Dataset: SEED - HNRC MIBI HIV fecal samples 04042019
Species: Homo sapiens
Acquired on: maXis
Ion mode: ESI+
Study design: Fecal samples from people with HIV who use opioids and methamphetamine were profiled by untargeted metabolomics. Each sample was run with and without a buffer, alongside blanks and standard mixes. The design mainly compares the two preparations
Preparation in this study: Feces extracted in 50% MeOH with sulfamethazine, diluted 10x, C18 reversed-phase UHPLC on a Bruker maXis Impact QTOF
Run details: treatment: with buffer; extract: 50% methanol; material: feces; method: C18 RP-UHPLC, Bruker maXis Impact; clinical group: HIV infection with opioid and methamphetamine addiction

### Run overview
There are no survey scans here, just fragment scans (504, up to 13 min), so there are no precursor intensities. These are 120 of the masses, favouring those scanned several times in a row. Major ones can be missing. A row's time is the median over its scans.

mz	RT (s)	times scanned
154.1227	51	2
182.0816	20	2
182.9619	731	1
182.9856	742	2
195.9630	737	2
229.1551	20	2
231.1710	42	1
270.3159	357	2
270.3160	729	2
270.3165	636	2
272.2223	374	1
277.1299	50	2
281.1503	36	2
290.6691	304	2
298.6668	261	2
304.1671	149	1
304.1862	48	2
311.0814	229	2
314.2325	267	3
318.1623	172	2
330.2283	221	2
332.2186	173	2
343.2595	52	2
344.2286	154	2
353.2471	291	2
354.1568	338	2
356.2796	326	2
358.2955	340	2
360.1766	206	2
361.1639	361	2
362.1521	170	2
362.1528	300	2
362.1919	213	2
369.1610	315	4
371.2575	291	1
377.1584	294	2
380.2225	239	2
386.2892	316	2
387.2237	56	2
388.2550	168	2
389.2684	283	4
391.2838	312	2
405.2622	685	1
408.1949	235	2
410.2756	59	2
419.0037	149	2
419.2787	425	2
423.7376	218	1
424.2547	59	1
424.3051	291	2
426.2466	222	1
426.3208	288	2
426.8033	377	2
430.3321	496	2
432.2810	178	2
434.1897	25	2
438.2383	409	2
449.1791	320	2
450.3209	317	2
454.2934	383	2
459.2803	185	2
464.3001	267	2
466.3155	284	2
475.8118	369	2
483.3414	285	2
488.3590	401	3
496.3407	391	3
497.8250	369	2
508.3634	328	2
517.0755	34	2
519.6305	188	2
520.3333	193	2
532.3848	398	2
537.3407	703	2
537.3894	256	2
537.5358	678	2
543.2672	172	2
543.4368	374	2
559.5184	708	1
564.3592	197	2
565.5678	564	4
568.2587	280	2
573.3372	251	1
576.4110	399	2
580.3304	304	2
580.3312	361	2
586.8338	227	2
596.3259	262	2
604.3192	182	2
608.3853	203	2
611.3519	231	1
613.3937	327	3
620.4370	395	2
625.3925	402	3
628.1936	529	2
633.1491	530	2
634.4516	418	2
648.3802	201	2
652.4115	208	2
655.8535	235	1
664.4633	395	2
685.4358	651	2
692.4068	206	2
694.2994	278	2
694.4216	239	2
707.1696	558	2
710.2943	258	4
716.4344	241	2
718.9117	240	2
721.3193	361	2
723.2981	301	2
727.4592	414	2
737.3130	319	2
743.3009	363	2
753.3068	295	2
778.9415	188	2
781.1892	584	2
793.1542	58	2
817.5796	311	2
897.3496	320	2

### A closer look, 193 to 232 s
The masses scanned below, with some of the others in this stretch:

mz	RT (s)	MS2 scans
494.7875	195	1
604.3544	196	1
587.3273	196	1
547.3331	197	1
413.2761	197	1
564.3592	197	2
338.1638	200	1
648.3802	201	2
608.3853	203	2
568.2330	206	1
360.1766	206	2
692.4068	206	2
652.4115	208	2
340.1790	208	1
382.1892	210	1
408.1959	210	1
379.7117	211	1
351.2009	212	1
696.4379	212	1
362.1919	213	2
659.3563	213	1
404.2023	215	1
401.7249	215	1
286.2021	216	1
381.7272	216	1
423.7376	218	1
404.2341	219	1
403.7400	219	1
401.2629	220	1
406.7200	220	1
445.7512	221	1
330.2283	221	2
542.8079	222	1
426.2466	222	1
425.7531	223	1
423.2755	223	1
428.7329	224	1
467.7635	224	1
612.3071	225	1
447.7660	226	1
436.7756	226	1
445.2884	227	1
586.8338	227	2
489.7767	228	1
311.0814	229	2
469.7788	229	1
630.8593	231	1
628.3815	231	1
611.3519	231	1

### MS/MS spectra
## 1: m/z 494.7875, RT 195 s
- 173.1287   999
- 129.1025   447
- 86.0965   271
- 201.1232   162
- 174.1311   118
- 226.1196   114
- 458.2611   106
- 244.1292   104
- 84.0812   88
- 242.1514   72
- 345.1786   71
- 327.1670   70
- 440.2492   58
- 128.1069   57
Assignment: Low-mass fragments fit 86.0965 C5H12N+, 84.0812 C5H10N+. Possible markers: 86.0965 (leucine or isoleucine immonium).

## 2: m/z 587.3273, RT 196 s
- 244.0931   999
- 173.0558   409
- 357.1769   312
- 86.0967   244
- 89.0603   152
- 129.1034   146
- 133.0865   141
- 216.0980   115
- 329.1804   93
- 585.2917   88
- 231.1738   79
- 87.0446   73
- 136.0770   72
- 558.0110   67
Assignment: Low-mass fragments fit 136.0770 C8H10NO+, 133.0865 C6H13O3+, 129.1034 C6H13N2O+, 89.0603 C4H9O2+, 87.0446 C4H7O2+, 86.0967 C5H12N+. Possible markers: 89.0603 (polyethylene glycol unit), 86.0967 (leucine or isoleucine immonium).

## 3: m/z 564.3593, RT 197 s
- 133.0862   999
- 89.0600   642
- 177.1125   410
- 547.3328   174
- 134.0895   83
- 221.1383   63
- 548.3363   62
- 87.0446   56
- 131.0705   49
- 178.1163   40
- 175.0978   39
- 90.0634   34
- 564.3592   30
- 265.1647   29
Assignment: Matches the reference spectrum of dodecaethylene glycol. Formula C24H50O13, ion [M+NH4]+, structure OCCOCCOCCOCCOCCOCCOCCOCCOCCOCCOCCOCCO. Belongs to Organooxygen compounds.
Peak assignments:
  m/z 564.3592 C24H54NO13+ precursor
  m/z 547.3328 C24H51O13+
  m/z 265.1647 C12H25O6+ (piece *CCOCCOCCOCCOCCOCCO)
  m/z 221.1383 C10H21O5+ (piece *CCOCCOCCOCCOCCO)
  m/z 177.1125 C8H17O4+ (piece *CCOCCOCCOCCO)
  m/z 175.0978 C8H15O4+
  m/z 133.0862 C6H13O3+ (piece *CCOCCOCCO)
  m/z 131.0705 C6H11O3+
  m/z 89.0600 C4H9O2+ (piece *CCOCCO)
  m/z 87.0446 C4H7O2+

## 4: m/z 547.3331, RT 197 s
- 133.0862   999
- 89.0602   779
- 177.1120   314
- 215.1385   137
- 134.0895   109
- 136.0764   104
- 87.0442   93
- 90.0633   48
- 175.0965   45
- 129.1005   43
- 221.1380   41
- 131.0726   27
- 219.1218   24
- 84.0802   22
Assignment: Comes out with scan 3, and together they fit one molecule, C24H50O13, as [M+NH4]+ there and [M+H]+ here. Tentatively dodecaethylene glycol, OCCOCCOCCOCCOCCOCCOCCOCCOCCOCCOCCOCCO (C24H50O13, [M+H]+). (p = 0.68). Likely class: Organooxygen compounds.
Structure candidates for C24H50O13 [M+H]+, most likely first:
  dodecaethylene glycol, OCCOCCOCCOCCOCCOCCOCCOCCOCCOCCOCCOCCO: 0.68
  something else: 0.32
Peak assignments:
  m/z 221.1380 C10H21O5+
  m/z 177.1120 C8H17O4+
  m/z 175.0965 C8H15O4+
  m/z 133.0862 C6H13O3+
  m/z 89.0602 C4H9O2+
  m/z 87.0442 C4H7O2+

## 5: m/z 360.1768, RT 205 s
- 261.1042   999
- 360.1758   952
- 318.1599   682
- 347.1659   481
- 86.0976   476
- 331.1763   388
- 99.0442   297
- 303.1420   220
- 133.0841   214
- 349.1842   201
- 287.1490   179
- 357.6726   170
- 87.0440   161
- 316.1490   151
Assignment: Low-mass fragments fit 87.0440 C4H7O2+, 86.0976 C5H12N+. Possible markers: 86.0976 (leucine or isoleucine immonium).

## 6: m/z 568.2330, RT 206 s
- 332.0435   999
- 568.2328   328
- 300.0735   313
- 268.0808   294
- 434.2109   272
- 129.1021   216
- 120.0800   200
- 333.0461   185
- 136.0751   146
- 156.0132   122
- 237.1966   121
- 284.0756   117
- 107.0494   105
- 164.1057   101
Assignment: Not annotated.

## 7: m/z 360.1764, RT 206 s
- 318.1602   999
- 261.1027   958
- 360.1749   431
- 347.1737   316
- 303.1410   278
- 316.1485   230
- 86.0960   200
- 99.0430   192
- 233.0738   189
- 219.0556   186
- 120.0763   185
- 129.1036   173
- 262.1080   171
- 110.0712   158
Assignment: Low-mass fragments fit 86.0960 C5H12N+. Possible markers: 86.0960 (leucine or isoleucine immonium).

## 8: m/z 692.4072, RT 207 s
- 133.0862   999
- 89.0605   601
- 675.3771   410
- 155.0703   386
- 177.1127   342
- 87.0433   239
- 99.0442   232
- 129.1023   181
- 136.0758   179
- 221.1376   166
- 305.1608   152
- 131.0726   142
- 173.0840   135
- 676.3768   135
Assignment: Likely formula C30H58O16 ([M+NH4]+, ion C30H62NO16+). (p = 0.87).
Structure candidates for C30H58O16 [M+NH4]+, most likely first:
  OCCOCCOCCOCCOCCOCCOC1COC2C(OCCOCCOCCOCCOCCOCCO)COC12 (in silico): 0.08
  O=C(O)CCCCC(=O)OCCOCCOCCOCCOCCOCCOCCOCCOCCOCCOCCOCCO: 0.04
  O=C(CCCCC(=O)OCCOCCOCCOCCOCCOCCO)OCCOCCOCCOCCOCCOCCO (in silico): 0.03
  something else: 0.85
Peak assignments:
  m/z 676.3768 C29H58NO16+
  m/z 675.3771 C30H59O16+
  m/z 305.1608 C14H25O7+
  m/z 221.1376 C10H21O5+
  m/z 177.1127 C8H17O4+
  m/z 173.0840 C11H11NO+•
  m/z 155.0703 C8H11O3+
  m/z 133.0862 C6H13O3+
  m/z 99.0442 C5H7O2+
  m/z 89.0605 C4H9O2+
  m/z 87.0433 C4H7O2+

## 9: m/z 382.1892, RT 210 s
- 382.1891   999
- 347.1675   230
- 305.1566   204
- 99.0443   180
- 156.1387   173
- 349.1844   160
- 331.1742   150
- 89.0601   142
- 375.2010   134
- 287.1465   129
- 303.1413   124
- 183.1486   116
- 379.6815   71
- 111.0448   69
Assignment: Low-mass fragments fit 111.0448 C6H7O2+, 89.0601 C4H9O2+. Possible markers: 89.0601 (polyethylene glycol unit).

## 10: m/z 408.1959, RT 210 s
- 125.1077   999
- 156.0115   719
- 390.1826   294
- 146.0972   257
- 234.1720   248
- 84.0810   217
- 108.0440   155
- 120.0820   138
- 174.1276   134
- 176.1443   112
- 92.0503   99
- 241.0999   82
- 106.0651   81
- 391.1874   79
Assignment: Tentatively CC(C)(O)CN(CC(O)C(N)Cc1ccccc1)S(=O)(=O)c1ccc(N)cc1 (C20H29N3O4S, [M+H]+). (p = 0.53). Likely class: Benzene and substituted derivatives.
Structure candidates for C20H29N3O4S [M+H]+, most likely first:
  CC(C)(O)CN(CC(O)C(N)Cc1ccccc1)S(=O)(=O)c1ccc(N)cc1: 0.53
  something else: 0.47
Peak assignments:
  m/z 390.1826 C20H28N3O3S+
  m/z 234.1720 C14H22N2O+•
  m/z 176.1443 C12H18N+
  m/z 174.1276 C12H16N+
  m/z 156.0115 C6H6NO2S+
  m/z 146.0972 C10H12N+
  m/z 125.1077 C7H13N2+
  m/z 120.0820 C8H10N+
  m/z 108.0440 C6H6NO+
  m/z 106.0651 C7H8N+
  m/z 92.0503 C6H6N+
  m/z 84.0810 C5H10N+

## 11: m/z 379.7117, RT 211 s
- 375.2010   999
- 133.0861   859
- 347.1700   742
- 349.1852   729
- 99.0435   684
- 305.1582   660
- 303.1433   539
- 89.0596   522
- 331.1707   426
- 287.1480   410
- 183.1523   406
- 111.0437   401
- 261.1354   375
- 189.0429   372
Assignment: Low-mass fragments fit 89.0596 C4H9O2+. Possible markers: 89.0596 (polyethylene glycol unit).

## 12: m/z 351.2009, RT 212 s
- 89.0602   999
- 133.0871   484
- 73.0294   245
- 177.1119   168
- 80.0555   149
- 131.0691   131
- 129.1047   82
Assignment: Formula candidates: C16H31O8+, score 0.71. The first would be C16H30O8 as [M+H]+. If C16H31O8+: peaks explained: 177.1119 C8H17O4+, 133.0871 C6H13O3+, 131.0691 C6H11O3+, 89.0602 C4H9O2+, 73.0294 C3H5O2+.

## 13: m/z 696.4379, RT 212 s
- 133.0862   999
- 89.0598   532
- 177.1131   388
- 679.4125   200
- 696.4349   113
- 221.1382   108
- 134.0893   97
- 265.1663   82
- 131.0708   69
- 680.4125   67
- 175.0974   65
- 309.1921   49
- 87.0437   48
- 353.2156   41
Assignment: [M+NH4]+ of C30H62O16, probably HO-PEG15-OH, OCCOCCOCCOCCOCCOCCOCCOCCOCCOCCOCCOCCOCCOCCOCCO. (p = 0.75). Likely class: Organooxygen compounds.
Structure candidates for C30H62O16 [M+NH4]+, most likely first:
  HO-PEG15-OH, OCCOCCOCCOCCOCCOCCOCCOCCOCCOCCOCCOCCOCCOCCOCCO: 0.75
  something else: 0.25
Peak assignments:
  m/z 696.4349 C30H66NO16+ precursor
  m/z 679.4125 C30H63O16+
  m/z 353.2156 C16H33O8+ (piece *CCOCCOCCOCCOCCOCCOCCOCCO)
  m/z 309.1921 C14H29O7+ (piece *CCOCCOCCOCCOCCOCCOCCO)
  m/z 265.1663 C12H25O6+ (piece *CCOCCOCCOCCOCCOCCO)
  m/z 221.1382 C10H21O5+ (piece *CCOCCOCCOCCOCCO)
  m/z 177.1131 C8H17O4+ (piece *CCOCCOCCOCCO)
  m/z 175.0974 C8H15O4+
  m/z 133.0862 C6H13O3+ (piece *CCOCCOCCO)
  m/z 131.0708 C6H11O3+
  m/z 89.0598 C4H9O2+ (piece *CCOCCO)
  m/z 87.0437 C4H7O2+

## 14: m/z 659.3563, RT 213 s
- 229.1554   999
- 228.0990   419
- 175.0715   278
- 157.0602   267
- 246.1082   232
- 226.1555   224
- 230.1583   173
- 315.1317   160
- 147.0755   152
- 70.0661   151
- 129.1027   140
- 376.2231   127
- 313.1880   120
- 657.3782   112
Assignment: Low-mass fragments fit 147.0755 C5H11N2O3+, 70.0661 C4H8N+. Possible markers: 70.0661 (proline immonium).

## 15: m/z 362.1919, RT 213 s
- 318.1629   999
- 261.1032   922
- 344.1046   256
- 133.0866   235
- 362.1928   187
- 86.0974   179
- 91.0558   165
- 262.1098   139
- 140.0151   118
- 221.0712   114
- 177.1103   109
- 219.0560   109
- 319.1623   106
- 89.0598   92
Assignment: Low-mass fragments fit 133.0866 C6H13O3+, 89.0598 C4H9O2+, 86.0974 C5H12N+. Possible markers: 133.0866 (polyethylene glycol unit), 86.0974 (leucine or isoleucine immonium).

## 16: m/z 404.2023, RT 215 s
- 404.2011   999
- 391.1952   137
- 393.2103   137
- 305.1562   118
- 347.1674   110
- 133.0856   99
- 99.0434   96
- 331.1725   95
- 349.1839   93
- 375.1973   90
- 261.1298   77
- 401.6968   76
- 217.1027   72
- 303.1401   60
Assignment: Best ion formula, uncertain: C20H31NNaO6+. This ion alone may not settle the call.

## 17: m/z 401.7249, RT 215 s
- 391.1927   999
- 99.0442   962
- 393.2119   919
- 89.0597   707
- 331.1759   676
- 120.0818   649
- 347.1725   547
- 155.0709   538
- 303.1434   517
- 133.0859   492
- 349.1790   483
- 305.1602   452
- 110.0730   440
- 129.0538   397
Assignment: Low-mass fragments fit 155.0709 C8H11O3+, 120.0818 C8H10N+, 89.0597 C4H9O2+. Possible markers: 120.0818 (phenylalanine immonium), 89.0597 (polyethylene glycol unit).

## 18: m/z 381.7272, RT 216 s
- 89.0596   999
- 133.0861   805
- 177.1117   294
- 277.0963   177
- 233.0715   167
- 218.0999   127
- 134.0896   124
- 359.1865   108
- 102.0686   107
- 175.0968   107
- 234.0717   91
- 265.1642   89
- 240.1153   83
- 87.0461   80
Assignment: Low-mass fragments fit 89.0596 C4H9O2+. Possible markers: 89.0596 (polyethylene glycol unit).

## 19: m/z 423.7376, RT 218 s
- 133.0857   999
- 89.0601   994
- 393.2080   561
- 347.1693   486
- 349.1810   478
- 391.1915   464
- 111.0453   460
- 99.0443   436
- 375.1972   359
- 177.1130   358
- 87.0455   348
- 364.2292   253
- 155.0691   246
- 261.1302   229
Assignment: Low-mass fragments fit 111.0453 C6H7O2+, 89.0601 C4H9O2+. Possible markers: 89.0601 (polyethylene glycol unit).

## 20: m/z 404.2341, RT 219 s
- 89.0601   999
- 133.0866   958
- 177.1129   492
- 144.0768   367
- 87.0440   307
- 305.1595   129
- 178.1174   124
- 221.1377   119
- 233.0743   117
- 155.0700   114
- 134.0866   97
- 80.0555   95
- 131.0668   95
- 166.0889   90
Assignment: Low-mass fragments fit 133.0866 C6H13O3+, 89.0601 C4H9O2+, 87.0440 C4H7O2+. Possible markers: 133.0866 (polyethylene glycol unit), 89.0601 (polyethylene glycol unit).

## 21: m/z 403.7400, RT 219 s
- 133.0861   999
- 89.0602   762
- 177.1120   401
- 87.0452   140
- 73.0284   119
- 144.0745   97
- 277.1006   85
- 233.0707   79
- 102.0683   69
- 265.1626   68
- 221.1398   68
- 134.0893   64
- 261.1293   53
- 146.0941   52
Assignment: Low-mass fragments fit 89.0602 C4H9O2+, 87.0452 C4H7O2+, 73.0284 C3H5O2+. Possible markers: 89.0602 (polyethylene glycol unit).

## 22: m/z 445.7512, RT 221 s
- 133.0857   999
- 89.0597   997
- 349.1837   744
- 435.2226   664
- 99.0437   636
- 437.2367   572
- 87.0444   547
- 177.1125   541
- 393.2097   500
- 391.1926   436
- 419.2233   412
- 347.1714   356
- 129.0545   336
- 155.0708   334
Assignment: Low-mass fragments fit 155.0708 C8H11O3+, 89.0597 C4H9O2+, 87.0444 C4H7O2+. Possible markers: 89.0597 (polyethylene glycol unit).

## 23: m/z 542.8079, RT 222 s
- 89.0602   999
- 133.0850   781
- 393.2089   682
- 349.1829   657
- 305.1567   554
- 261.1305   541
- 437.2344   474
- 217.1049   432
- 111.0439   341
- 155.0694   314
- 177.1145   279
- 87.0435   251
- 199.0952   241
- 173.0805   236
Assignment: Low-mass fragments fit 89.0602 C4H9O2+, 87.0435 C4H7O2+. Possible markers: 89.0602 (polyethylene glycol unit).

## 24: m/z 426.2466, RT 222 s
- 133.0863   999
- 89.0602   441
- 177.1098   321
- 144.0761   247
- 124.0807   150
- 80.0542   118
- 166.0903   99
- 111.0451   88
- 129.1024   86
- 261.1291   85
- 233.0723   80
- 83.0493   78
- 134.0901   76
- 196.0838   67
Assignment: Low-mass fragments fit 144.0761 C5H10N3O2+, 111.0451 C6H7O2+, 89.0602 C4H9O2+. Possible markers: 89.0602 (polyethylene glycol unit).

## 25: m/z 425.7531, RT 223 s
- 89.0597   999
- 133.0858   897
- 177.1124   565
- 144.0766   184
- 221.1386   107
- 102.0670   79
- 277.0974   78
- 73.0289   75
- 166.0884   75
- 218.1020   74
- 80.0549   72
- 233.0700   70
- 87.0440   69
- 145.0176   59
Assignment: Low-mass fragments fit 89.0597 C4H9O2+, 87.0440 C4H7O2+, 73.0289 C3H5O2+. Possible markers: 89.0597 (polyethylene glycol unit).

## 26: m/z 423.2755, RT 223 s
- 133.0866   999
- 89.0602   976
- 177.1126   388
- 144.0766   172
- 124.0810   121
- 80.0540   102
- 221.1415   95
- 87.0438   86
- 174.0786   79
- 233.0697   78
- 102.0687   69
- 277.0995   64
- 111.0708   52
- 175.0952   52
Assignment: Low-mass fragments fit 133.0866 C6H13O3+, 89.0602 C4H9O2+, 87.0438 C4H7O2+. Possible markers: 133.0866 (polyethylene glycol unit), 89.0602 (polyethylene glycol unit).

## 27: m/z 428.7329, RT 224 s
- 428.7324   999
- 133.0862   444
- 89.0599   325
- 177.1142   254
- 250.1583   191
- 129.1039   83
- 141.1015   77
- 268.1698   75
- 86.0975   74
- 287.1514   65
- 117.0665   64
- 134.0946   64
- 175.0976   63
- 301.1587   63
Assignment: Low-mass fragments fit 89.0599 C4H9O2+, 86.0975 C5H12N+. Possible markers: 89.0599 (polyethylene glycol unit), 86.0975 (leucine or isoleucine immonium).

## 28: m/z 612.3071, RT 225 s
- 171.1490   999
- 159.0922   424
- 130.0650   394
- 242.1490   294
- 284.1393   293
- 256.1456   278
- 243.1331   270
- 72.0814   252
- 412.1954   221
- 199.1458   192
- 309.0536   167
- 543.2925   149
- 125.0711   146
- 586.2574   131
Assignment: Low-mass fragments fit 130.0650 C9H8N+, 72.0814 C4H10N+. Possible markers: 130.0650 (indole methylene).

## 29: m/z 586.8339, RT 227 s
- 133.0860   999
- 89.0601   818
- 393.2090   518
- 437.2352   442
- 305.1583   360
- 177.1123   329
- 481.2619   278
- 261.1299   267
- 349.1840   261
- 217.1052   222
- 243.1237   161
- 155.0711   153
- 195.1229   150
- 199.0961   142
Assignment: Low-mass fragments fit 155.0711 C8H11O3+, 89.0601 C4H9O2+. Possible markers: 89.0601 (polyethylene glycol unit).

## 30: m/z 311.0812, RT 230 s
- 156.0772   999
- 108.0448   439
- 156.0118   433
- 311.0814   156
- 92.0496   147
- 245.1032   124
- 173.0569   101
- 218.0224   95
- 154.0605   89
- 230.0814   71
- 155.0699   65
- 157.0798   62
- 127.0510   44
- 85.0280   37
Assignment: [M+H]+ of C12H14N4O4S, probably Sulfadimethoxine, COc1cc(NS(=O)(=O)c2ccc(N)cc2)nc(OC)n1. (p = 0.79). Likely class: Benzene and substituted derivatives.
Structure candidates for C12H14N4O4S [M+H]+, most likely first:
  Sulfadimethoxine, COc1cc(NS(=O)(=O)c2ccc(N)cc2)nc(OC)n1: 0.79
  sulphamoprine, COc1cc(OC)nc(NS(=O)(=O)c2ccc(N)cc2)n1: 0.09
  Sulfadoxine, COc1ncnc(NS(=O)(=O)c2ccc(N)cc2)c1OC: 0.05
  something else: 0.07
Peak assignments:
  m/z 311.0814 C12H15N4O4S+ precursor
  m/z 245.1032 C12H13N4O2+
  m/z 218.0224 C6H8N3O4S+ (piece *S(=O)(=O)Nc1cc(OC)nc(OC)n1)
  m/z 173.0569 C6H9N2O4+
  m/z 156.0772 C6H10N3O2+ (piece *Nc1cc(OC)nc(OC)n1)
  m/z 156.0118 C6H6NO2S+ (piece *S(=O)(=O)c1ccc(N)cc1)
  m/z 155.0699 C8H11O3+
  m/z 154.0605 C6H8N3O2+ (piece *Nc1cc(OC)nc(OC)n1)
  m/z 127.0510 C5H7N2O2+
  m/z 108.0448 C6H6NO+
  m/z 92.0496 C6H6N+ (piece *c1ccc(N)cc1)

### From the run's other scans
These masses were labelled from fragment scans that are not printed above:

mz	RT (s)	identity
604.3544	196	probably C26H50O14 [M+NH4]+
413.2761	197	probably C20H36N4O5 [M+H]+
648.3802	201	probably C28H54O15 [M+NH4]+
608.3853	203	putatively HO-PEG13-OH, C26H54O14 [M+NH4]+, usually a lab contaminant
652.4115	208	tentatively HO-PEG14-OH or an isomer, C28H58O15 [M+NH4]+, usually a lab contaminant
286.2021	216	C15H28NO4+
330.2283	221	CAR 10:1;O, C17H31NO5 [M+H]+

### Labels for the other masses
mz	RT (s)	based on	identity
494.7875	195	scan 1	unknown
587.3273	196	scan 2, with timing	probably [M+H]+ of the molecule that gives 604.3544 (C26H50O14)
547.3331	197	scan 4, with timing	probably [M+H]+ of the molecule that gives 564.3592 (putatively dodecaethylene glycol), usually a lab contaminant
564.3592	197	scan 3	putatively dodecaethylene glycol, C24H50O13 [M+NH4]+, usually a lab contaminant
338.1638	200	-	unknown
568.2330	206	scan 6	unknown
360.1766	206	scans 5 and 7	unknown
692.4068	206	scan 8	probably C30H58O16 [M+NH4]+
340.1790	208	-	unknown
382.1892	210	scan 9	unknown
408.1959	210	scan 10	tentatively CC(C)(O)CN(CC(O)C(N)Cc1ccccc1)S(=O)(=O)c1ccc(N)cc1, C20H29N3O4S [M+H]+
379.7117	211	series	probably a PEG-type polymer or detergent, one of a series with steps of C2H4O
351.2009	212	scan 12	unknown
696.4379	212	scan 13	likely HO-PEG15-OH, C30H62O16 [M+NH4]+, usually a lab contaminant
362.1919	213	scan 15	unknown
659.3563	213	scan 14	unknown
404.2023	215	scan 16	tentatively C20H31NNaO6+
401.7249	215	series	probably a PEG-type polymer or detergent, one of a series with steps of C2H4O
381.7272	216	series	probably a PEG-type polymer or detergent, one of a series with steps of C2H4O
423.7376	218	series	probably a PEG-type polymer or detergent, one of a series with steps of C2H4O
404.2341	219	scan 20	unknown
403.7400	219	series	probably a PEG-type polymer or detergent, one of a series with steps of C2H4O
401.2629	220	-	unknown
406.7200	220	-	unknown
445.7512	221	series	probably a PEG-type polymer or detergent, one of a series with steps of C2H4O
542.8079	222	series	probably a PEG-type polymer or detergent, one of a series with steps of C2H4O
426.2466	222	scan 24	unknown
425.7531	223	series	probably a PEG-type polymer or detergent, one of a series with steps of C2H4O
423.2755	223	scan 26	unknown
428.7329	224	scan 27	unknown
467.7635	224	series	probably a PEG-type polymer or detergent, one of a series with steps of C2H4O
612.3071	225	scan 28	unknown
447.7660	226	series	probably a PEG-type polymer or detergent, one of a series with steps of C2H4O
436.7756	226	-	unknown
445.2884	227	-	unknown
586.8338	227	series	probably a PEG-type polymer or detergent, one of a series with steps of C2H4O
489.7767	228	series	probably a PEG-type polymer or detergent, one of a series with steps of C2H4O
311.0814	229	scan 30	likely Sulfadimethoxine, C12H14N4O4S [M+H]+, often an added standard
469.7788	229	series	probably a PEG-type polymer or detergent, one of a series with steps of C2H4O
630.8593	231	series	probably a PEG-type polymer or detergent, one of a series with steps of C2H4O
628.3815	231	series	probably a PEG-type polymer or detergent, one of a series with steps of C2H4O
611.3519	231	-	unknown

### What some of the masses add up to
- At 196 s, 2 masses probably come from one molecule, C26H50O14: 604.3544 [M+NH4]+ and 587.3273 [M+H]+.
- At 197 s, 2 masses probably come from one molecule, putatively dodecaethylene glycol (C24H50O13), usually a lab contaminant: 564.3592 [M+NH4]+ and 547.3331 [M+H]+.